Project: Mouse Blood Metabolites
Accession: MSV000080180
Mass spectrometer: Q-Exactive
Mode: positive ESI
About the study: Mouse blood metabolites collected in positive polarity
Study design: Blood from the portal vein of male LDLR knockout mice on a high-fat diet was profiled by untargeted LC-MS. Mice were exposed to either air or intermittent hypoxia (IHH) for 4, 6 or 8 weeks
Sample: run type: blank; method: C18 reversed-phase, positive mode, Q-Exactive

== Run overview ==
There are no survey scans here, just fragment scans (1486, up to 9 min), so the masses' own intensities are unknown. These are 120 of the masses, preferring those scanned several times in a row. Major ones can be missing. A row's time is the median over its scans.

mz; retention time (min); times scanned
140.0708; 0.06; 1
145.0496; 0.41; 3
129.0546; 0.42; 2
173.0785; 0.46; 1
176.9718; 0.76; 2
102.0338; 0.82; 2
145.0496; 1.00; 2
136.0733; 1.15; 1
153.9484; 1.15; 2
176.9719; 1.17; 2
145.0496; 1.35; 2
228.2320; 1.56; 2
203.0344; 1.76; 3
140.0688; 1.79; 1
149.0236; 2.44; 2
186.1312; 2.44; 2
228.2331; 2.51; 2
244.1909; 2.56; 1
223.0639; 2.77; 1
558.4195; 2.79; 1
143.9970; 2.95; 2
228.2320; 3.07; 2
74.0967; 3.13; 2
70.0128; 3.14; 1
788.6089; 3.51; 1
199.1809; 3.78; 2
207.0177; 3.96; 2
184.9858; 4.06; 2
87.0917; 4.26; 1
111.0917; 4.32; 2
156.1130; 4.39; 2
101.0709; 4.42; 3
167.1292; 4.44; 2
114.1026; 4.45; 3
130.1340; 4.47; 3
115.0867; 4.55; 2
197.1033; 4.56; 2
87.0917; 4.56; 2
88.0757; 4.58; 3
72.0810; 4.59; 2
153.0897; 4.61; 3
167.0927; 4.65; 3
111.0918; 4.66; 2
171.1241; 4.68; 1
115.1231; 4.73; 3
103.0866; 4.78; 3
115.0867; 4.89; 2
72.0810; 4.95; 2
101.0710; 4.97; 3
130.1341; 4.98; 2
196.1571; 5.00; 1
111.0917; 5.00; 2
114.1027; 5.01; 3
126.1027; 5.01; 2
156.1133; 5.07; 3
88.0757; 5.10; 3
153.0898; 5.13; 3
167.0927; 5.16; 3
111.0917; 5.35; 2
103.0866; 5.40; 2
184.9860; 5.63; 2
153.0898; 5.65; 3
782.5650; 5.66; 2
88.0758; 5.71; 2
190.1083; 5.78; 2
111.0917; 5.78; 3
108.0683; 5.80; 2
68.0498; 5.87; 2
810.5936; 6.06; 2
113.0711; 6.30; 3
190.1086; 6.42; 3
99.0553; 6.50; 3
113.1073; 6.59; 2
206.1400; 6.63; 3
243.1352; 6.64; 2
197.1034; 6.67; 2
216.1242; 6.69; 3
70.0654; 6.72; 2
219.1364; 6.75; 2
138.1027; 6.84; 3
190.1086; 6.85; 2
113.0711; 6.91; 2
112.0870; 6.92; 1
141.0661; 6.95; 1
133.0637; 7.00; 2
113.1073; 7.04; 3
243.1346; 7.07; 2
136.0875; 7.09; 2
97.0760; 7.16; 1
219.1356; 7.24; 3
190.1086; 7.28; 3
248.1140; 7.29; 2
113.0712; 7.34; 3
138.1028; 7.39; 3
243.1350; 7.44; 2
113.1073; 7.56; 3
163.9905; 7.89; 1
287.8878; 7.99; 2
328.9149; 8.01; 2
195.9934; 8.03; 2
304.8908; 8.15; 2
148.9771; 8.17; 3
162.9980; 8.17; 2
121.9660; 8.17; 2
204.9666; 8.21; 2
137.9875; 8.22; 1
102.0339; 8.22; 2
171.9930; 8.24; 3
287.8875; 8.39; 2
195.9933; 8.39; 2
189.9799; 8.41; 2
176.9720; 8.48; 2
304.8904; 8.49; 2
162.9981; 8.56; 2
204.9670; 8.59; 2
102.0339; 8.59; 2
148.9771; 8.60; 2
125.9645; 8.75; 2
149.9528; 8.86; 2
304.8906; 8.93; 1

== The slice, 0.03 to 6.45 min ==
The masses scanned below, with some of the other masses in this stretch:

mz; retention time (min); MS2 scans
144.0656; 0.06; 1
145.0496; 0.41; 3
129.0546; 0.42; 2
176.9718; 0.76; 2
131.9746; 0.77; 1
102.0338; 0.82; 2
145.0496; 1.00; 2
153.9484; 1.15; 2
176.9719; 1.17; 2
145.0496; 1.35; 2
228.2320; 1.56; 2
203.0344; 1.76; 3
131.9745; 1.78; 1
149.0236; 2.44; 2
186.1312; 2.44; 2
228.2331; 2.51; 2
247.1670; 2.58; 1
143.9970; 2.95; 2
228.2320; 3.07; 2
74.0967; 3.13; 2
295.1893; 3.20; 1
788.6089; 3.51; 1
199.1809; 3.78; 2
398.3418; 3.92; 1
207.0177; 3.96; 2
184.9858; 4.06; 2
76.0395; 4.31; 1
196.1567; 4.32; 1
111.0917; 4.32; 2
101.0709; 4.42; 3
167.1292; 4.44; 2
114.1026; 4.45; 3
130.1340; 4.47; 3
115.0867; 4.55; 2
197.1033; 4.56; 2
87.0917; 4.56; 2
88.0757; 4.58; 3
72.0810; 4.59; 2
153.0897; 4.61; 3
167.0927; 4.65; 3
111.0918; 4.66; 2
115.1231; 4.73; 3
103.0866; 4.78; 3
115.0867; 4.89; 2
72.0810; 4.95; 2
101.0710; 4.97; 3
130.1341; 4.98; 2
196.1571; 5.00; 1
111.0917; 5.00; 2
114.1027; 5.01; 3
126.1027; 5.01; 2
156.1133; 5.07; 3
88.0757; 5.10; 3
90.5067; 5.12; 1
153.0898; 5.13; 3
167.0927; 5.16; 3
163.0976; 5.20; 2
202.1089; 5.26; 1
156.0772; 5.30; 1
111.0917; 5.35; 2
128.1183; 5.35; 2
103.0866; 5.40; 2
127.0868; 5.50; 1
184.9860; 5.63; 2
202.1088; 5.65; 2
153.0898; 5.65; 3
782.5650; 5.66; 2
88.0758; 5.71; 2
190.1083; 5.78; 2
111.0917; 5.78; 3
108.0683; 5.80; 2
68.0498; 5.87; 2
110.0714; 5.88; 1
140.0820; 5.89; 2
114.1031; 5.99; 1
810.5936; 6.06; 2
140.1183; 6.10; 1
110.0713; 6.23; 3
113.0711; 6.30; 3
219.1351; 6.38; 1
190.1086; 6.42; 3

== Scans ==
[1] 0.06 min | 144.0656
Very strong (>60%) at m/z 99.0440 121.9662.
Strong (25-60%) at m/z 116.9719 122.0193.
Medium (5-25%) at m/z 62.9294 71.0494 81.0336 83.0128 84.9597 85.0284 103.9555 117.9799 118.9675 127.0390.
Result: Tentative composition C6H10NO3+. Another ion of the same compound would help confirm this. Much of the strong signal is not assigned to this ion.

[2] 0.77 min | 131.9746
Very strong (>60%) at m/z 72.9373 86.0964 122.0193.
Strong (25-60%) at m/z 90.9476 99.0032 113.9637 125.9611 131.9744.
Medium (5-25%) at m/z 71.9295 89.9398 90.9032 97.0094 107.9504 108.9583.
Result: Probably not a sample metabolite as such: iron adduct ion, FeC2H6NO2+. (p = 0.97)

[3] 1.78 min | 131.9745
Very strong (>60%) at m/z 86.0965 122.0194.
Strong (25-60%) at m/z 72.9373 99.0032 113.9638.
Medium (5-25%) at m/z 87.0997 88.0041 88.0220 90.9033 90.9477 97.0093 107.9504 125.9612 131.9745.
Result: Probably not a sample metabolite as such: iron adduct ion, FeC2H6NO2+. (p = 0.97)

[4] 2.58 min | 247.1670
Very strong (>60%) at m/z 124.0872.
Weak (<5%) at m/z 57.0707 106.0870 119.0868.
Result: Composition C12H19N6+; not identified further. This scan alone may not settle the call. (p = 0.92).
Peak assignments: 124.0872 = C6H10N3+

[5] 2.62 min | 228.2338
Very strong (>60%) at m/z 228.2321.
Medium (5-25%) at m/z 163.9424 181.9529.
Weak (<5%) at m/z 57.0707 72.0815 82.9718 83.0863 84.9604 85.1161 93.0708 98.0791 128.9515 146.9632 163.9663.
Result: Low-mass fragments fit 83.0863 C6H11+, 72.0815 C4H10N+, 57.0707 C4H9+.

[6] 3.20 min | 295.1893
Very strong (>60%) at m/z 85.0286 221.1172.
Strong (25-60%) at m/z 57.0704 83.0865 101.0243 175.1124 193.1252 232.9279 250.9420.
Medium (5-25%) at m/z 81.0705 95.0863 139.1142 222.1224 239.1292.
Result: Tentative composition C17H27O4+. This scan alone may not settle the call. (p = 0.78).
Peak assignments: 239.1292 = C13H19O4+; 221.1172 = C13H17O3+; 175.1124 = C12H15O+; 101.0243 = C4H5O3+; 95.0863 = C7H11+; 85.0286 = C4H5O2+; 83.0865 = C6H11+; 81.0705 = C6H9+; 57.0704 = C4H9+

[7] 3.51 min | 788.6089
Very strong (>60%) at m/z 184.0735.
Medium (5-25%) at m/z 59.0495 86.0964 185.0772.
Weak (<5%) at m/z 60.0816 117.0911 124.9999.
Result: Tentative composition C44H85NO8P+. What was isolated is the M+2 isotope of that ion. (p = 0.62)

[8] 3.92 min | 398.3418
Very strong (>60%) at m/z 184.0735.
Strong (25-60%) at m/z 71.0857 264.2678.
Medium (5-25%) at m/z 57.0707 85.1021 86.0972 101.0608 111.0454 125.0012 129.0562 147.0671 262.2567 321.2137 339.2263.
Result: Low-mass fragments fit 101.0608 C5H9O2+, 86.0972 C5H12N+, 85.1021 C6H13+, 71.0857 C5H11+, 57.0707 C4H9+.

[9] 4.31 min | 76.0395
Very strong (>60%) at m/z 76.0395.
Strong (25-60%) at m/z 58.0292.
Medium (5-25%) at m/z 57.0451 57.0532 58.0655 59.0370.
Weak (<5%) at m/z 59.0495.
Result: Tentative composition C2H6NO2+. The call may need more than this one scan. (p = 0.84).
Candidates for C2H5NO2 [M+H]+, with the chance of each: aci-nitroethane, CC=[N+]([O-])O (0.16); Acetohydroxamic acid, CC(=O)NO (0.08); N-hydroxy-N-methylformamide, CN(O)C=O (0.03); something else (0.73)
Peak assignments: 76.0395 = precursor; 58.0292 = C2H4NO+

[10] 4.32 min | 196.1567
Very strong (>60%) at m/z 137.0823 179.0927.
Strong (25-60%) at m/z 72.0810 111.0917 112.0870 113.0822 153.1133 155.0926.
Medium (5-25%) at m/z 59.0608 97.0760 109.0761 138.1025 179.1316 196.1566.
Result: Tentative composition C9H18N5+. (p = 0.88).
Peak assignments: 196.1566 = precursor; 153.1133 = C7H13N4+; 138.1025 = C7H12N3+; 137.0823 = C6H9N4+; 113.0822 = C4H9N4+; 112.0870 = C5H10N3+; 111.0917 = C6H11N2+; 109.0761 = C6H9N2+; 97.0760 = C5H9N2+; 72.0810 = C4H10N+; 59.0608 = C2H7N2+

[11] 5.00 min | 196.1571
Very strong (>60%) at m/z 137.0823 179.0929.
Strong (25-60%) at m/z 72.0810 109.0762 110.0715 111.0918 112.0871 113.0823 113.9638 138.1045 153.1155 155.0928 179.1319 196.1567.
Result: Tentative composition C9H18N5+. (p = 0.88).
Peak assignments: 196.1567 = precursor; 137.0823 = C6H9N4+; 113.0823 = C4H9N4+; 112.0871 = C5H10N3+; 111.0918 = C6H11N2+; 110.0715 = C5H8N3+; 109.0762 = C6H9N2+; 72.0810 = C4H10N+

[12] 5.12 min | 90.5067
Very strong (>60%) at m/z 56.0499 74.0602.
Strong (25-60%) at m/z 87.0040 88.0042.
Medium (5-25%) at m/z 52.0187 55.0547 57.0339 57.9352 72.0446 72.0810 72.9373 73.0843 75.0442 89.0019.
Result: No annotation.

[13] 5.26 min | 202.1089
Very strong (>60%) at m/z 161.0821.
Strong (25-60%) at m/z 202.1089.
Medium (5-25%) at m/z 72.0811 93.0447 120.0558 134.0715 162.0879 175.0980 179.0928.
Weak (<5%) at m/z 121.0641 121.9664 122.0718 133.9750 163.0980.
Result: Composition C10H12N5+; not identified further. (p = 0.99).
Peak assignments: 202.1089 = precursor; 175.0980 = C9H11N4+; 163.0980 = C8H11N4+; 161.0821 = C8H9N4+; 134.0715 = C7H8N3+; 122.0718 = C6H8N3+; 120.0558 = C6H6N3+; 93.0447 = C5H5N2+

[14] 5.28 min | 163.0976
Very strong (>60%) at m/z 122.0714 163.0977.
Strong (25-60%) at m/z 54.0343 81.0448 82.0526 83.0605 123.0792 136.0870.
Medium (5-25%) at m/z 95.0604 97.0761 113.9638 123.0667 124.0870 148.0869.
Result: Composition C8H11N4+; not identified further. (p = 1.00).
Peak assignments: 163.0977 = precursor; 136.0870 = C7H10N3+; 124.0870 = C6H10N3+; 123.0792 = C6H9N3+•; 123.0667 = C5H7N4+; 122.0714 = C6H8N3+; 97.0761 = C5H9N2+; 95.0604 = C5H7N2+; 83.0605 = C4H7N2+; 81.0448 = C4H5N2+; 54.0343 = C3H4N+

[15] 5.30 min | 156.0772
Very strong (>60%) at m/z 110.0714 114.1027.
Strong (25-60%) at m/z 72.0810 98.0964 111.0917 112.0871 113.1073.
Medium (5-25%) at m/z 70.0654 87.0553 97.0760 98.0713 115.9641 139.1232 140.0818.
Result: Tentatively histidine, NC(Cc1c[nH]cn1)C(=O)O (C6H9N3O2, [M+H]+). (p = 0.58).
Candidates for C6H9N3O2 [M+H]+, with the chance of each: histidine, NC(Cc1c[nH]cn1)C(=O)O (0.58); something else (0.42)
Peak assignments: 112.0871 = C5H10N3+; 110.0714 = C5H8N3+; 98.0713 = C4H8N3+; 97.0760 = C5H9N2+; 87.0553 = C3H7N2O+; 72.0810 = C4H10N+; 70.0654 = C4H8N+

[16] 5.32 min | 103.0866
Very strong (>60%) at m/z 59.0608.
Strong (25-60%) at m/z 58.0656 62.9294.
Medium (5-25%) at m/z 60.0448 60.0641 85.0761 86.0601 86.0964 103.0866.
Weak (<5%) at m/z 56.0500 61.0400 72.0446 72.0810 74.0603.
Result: Likely formula C4H10N2O ([M+H]+, ion C4H11N2O+). (p = 0.93).
Candidates for C4H10N2O [M+H]+, with the chance of each: 1,4,5-oxadiazepane, C1COCCNN1 (0.06); 2-methyl-1,3,4-oxadiazinane, CC1NNCCO1 (0.05); 2,5-dimethyl-1,3,4-oxadiazolidine, CC1NNC(C)O1 (0.04); something else (0.85)
Peak assignments: 103.0866 = precursor; 86.0601 = C4H8NO+; 85.0761 = C4H9N2+; 60.0448 = C2H6NO+; 59.0608 = C2H7N2+; 58.0656 = C3H8N+

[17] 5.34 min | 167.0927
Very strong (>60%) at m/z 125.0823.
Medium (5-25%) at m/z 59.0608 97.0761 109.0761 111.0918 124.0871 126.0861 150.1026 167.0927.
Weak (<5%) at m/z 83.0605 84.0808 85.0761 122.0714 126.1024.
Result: Likely formula C7H10N4O ([M+H]+, ion C7H11N4O+). (p = 0.93). Class: Organonitrogen compounds.
Candidates for C7H10N4O [M+H]+, with the chance of each: CC(=O)Nc1nc(C)nc(C)n1 (in silico) (0.06); CC(=O)Nc1nnc(C)c(C)n1 (in silico) (0.05); N-[6-(methylamino)pyrimidin-4-yl]acetamide, CNc1cc(NC(C)=O)ncn1 (0.04); something else (0.85)
Peak assignments: 167.0927 = precursor; 125.0823 = C5H9N4+; 124.0871 = C6H10N3+; 122.0714 = C6H8N3+; 111.0918 = C6H11N2+; 109.0761 = C6H9N2+; 97.0761 = C5H9N2+; 85.0761 = C4H9N2+; 84.0808 = C5H10N+; 83.0605 = C4H7N2+; 59.0608 = C2H7N2+

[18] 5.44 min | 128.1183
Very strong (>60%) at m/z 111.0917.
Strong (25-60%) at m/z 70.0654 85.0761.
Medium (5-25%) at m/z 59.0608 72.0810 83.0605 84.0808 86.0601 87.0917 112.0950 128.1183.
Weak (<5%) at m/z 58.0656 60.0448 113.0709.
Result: Composition C6H14N3+; not identified further. (p = 1.00).
Peak assignments: 128.1183 = precursor; 111.0917 = C6H11N2+; 87.0917 = C4H11N2+; 85.0761 = C4H9N2+; 84.0808 = C5H10N+; 83.0605 = C4H7N2+; 72.0810 = C4H10N+; 70.0654 = C4H8N+; 59.0608 = C2H7N2+; 58.0656 = C3H8N+

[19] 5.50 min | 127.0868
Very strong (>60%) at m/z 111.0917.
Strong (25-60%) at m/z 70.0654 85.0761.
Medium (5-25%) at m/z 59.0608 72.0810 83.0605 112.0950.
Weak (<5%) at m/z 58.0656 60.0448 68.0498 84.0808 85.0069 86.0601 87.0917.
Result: Composition C6H11N2O+; not identified further.

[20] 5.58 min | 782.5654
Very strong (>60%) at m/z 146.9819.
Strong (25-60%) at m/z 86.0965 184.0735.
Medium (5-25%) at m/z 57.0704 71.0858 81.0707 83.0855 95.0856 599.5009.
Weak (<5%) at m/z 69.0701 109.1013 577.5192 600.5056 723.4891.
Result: Tentative composition C42H82NNaO8P+. (p = 0.64). Class: Glycerophospholipids.
Peak assignments: 146.9819 = C2H5NaO4P+; 109.1013 = C8H13+; 95.0856 = C7H11+; 86.0965 = C5H12N+; 83.0855 = C6H11+; 81.0707 = C6H9+; 71.0858 = C5H11+; 69.0701 = C5H9+; 57.0704 = C4H9+

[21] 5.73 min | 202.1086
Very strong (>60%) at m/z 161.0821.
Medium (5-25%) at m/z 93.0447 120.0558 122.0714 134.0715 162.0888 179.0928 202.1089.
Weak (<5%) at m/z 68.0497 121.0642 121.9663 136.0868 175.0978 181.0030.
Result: Composition C10H12N5+; not identified further. (p = 0.99).
Peak assignments: 202.1089 = precursor; 161.0821 = C8H9N4+; 136.0868 = C7H10N3+; 134.0715 = C7H8N3+; 122.0714 = C6H8N3+; 120.0558 = C6H6N3+; 93.0447 = C5H5N2+; 68.0497 = C4H6N+

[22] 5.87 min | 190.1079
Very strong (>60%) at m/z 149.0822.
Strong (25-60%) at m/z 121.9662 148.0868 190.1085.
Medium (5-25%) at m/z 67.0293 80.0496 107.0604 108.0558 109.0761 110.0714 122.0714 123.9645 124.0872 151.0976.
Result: Composition C9H12N5+; not identified further. (p = 0.97).
Peak assignments: 190.1085 = precursor; 151.0976 = C7H11N4+; 149.0822 = C7H9N4+; 148.0868 = C8H10N3+; 124.0872 = C6H10N3+; 122.0714 = C6H8N3+; 110.0714 = C5H8N3+; 109.0761 = C6H9N2+; 108.0558 = C5H6N3+; 107.0604 = C6H7N2+; 80.0496 = C5H6N+; 67.0293 = C3H3N2+

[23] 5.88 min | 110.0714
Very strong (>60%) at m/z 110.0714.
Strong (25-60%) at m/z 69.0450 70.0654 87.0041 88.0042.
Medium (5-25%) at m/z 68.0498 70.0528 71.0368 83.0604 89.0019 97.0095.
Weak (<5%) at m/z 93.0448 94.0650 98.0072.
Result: Composition C5H8N3+; not identified further. (p = 1.00).
Peak assignments: 110.0714 = precursor; 93.0448 = C5H5N2+; 83.0604 = C4H7N2+; 70.0654 = C4H8N+; 69.0450 = C3H5N2+; 68.0498 = C4H6N+

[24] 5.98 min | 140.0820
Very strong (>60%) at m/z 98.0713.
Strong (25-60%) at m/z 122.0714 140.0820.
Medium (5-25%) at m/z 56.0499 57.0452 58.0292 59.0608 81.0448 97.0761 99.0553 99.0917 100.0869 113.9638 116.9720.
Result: Likely formula C6H9N3O ([M+H]+, ion C6H10N3O+). (p = 0.85).
Peak assignments: 140.0820 = precursor; 122.0714 = C6H8N3+; 99.0553 = C4H7N2O+; 98.0713 = C4H8N3+; 97.0761 = C5H9N2+; 81.0448 = C4H5N2+; 59.0608 = C2H7N2+; 58.0292 = C2H4NO+; 57.0452 = C2H5N2+; 56.0499 = C3H6N+

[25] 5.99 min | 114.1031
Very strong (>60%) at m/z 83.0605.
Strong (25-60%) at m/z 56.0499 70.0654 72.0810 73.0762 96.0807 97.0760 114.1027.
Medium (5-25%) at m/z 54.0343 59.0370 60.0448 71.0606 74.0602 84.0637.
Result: Composition C5H12N3+; not identified further. (p = 1.00).
Peak assignments: 114.1027 = precursor; 97.0760 = C5H9N2+; 83.0605 = C4H7N2+; 73.0762 = C3H9N2+; 72.0810 = C4H10N+; 71.0606 = C3H7N2+; 70.0654 = C4H8N+; 56.0499 = C3H6N+; 54.0343 = C3H4N+

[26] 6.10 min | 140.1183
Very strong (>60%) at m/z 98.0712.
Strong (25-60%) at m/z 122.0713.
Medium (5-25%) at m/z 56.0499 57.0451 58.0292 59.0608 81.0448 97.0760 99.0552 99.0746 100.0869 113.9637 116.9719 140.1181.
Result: Likely formula C7H13N3 ([M+H]+, ion C7H14N3+). (p = 0.96).
Peak assignments: 140.1181 = precursor; 100.0869 = C4H10N3+; 98.0712 = C4H8N3+; 97.0760 = C5H9N2+; 81.0448 = C4H5N2+; 59.0608 = C2H7N2+; 57.0451 = C2H5N2+; 56.0499 = C3H6N+

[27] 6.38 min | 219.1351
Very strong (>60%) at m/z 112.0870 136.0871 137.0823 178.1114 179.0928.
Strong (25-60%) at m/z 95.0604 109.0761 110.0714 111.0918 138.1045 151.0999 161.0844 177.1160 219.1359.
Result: Composition C10H15N6+; not identified further. (p = 0.97).
Peak assignments: 219.1359 = precursor; 137.0823 = C6H9N4+; 136.0871 = C7H10N3+; 112.0870 = C5H10N3+; 111.0918 = C6H11N2+; 110.0714 = C5H8N3+; 109.0761 = C6H9N2+; 95.0604 = C5H7N2+

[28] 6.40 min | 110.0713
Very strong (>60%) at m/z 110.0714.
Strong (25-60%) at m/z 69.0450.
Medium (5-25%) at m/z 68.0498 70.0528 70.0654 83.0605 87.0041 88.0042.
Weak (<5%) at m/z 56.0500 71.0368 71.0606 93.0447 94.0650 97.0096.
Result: Composition C5H8N3+; not identified further. (p = 1.00).
Peak assignments: 110.0714 = precursor; 93.0447 = C5H5N2+; 83.0605 = C4H7N2+; 71.0606 = C3H7N2+; 70.0654 = C4H8N+; 69.0450 = C3H5N2+; 68.0498 = C4H6N+; 56.0500 = C3H6N+

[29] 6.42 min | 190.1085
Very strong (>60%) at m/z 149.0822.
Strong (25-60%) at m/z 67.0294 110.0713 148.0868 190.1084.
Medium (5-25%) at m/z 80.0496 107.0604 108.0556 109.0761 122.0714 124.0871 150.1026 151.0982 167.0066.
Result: Composition C9H12N5+; not identified further. (p = 0.99).
Peak assignments: 190.1084 = precursor; 151.0982 = C7H11N4+; 150.1026 = C8H12N3+; 149.0822 = C7H9N4+; 148.0868 = C8H10N3+; 124.0871 = C6H10N3+; 122.0714 = C6H8N3+; 110.0713 = C5H8N3+; 109.0761 = C6H9N2+; 108.0556 = C5H6N3+; 107.0604 = C6H7N2+; 80.0496 = C5H6N+; 67.0294 = C3H3N2+

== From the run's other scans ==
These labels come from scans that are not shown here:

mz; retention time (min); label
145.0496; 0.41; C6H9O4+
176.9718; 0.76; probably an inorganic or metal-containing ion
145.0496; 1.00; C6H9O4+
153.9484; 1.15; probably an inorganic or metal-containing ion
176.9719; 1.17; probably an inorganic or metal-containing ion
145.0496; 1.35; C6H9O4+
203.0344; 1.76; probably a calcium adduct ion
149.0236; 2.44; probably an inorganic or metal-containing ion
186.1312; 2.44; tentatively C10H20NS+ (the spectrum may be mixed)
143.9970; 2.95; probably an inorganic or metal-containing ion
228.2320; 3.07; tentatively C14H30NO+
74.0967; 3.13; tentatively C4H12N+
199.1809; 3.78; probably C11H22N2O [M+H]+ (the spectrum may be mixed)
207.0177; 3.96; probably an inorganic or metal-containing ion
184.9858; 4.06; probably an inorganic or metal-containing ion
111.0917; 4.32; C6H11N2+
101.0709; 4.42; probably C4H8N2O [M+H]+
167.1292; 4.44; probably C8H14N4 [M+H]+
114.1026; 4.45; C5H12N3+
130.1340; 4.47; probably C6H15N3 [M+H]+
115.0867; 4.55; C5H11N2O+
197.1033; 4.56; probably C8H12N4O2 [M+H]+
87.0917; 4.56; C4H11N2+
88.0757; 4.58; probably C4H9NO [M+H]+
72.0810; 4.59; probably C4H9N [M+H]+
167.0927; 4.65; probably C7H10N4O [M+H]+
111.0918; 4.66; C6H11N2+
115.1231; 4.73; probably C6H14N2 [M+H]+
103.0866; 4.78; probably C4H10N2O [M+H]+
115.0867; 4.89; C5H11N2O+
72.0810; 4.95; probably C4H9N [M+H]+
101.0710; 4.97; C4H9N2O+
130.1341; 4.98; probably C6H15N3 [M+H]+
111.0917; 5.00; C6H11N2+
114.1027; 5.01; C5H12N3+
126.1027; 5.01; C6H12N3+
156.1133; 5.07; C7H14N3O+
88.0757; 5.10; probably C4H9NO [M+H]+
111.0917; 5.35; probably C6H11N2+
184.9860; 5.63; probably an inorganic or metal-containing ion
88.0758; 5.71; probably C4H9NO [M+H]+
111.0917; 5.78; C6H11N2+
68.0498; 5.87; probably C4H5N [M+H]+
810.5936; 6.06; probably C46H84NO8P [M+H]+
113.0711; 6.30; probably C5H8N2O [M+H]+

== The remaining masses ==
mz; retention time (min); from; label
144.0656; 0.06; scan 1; tentatively C6H10NO3+ (the spectrum may be mixed)
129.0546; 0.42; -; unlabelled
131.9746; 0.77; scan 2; probably an iron adduct ion
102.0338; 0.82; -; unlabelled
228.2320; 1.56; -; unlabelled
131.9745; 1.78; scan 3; probably an iron adduct ion
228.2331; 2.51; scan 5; unlabelled
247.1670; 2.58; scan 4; probably C12H19N6+
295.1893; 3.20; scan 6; tentatively C17H27O4+
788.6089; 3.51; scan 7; perhaps an isotope peak of C44H85NO8P+
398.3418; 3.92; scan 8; unlabelled
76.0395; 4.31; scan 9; tentatively C2H6NO2+
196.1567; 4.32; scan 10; tentatively C9H18N5+
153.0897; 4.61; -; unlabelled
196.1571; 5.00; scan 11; tentatively C9H18N5+
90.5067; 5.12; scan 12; unlabelled
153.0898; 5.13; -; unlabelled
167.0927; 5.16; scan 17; probably C7H10N4O [M+H]+
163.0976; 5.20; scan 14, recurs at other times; C8H11N4+ (perhaps background, or a peak's tail)
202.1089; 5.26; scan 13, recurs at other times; C10H12N5+ (perhaps background, or a peak's tail)
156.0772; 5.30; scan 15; tentatively histidine, C6H9N3O2 [M+H]+
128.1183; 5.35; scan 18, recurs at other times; C6H14N3+ (perhaps background, or a peak's tail)
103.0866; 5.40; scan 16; probably C4H10N2O [M+H]+
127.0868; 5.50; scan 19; probably C6H11N2O+
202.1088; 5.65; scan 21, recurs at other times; C10H12N5+ (perhaps background, or a peak's tail)
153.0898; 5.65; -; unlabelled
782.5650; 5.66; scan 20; tentatively C42H82NNaO8P+
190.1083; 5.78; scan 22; C9H12N5+
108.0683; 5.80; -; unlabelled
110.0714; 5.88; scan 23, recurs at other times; C5H8N3+ (perhaps background, or a peak's tail)
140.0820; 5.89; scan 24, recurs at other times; probably C6H9N3O [M+H]+ (perhaps background, or a peak's tail)
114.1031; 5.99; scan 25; C5H12N3+
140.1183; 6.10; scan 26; probably C7H13N3 [M+H]+
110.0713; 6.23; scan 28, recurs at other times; C5H8N3+ (perhaps background, or a peak's tail)
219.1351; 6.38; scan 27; C10H15N6+
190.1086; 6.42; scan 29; C9H12N5+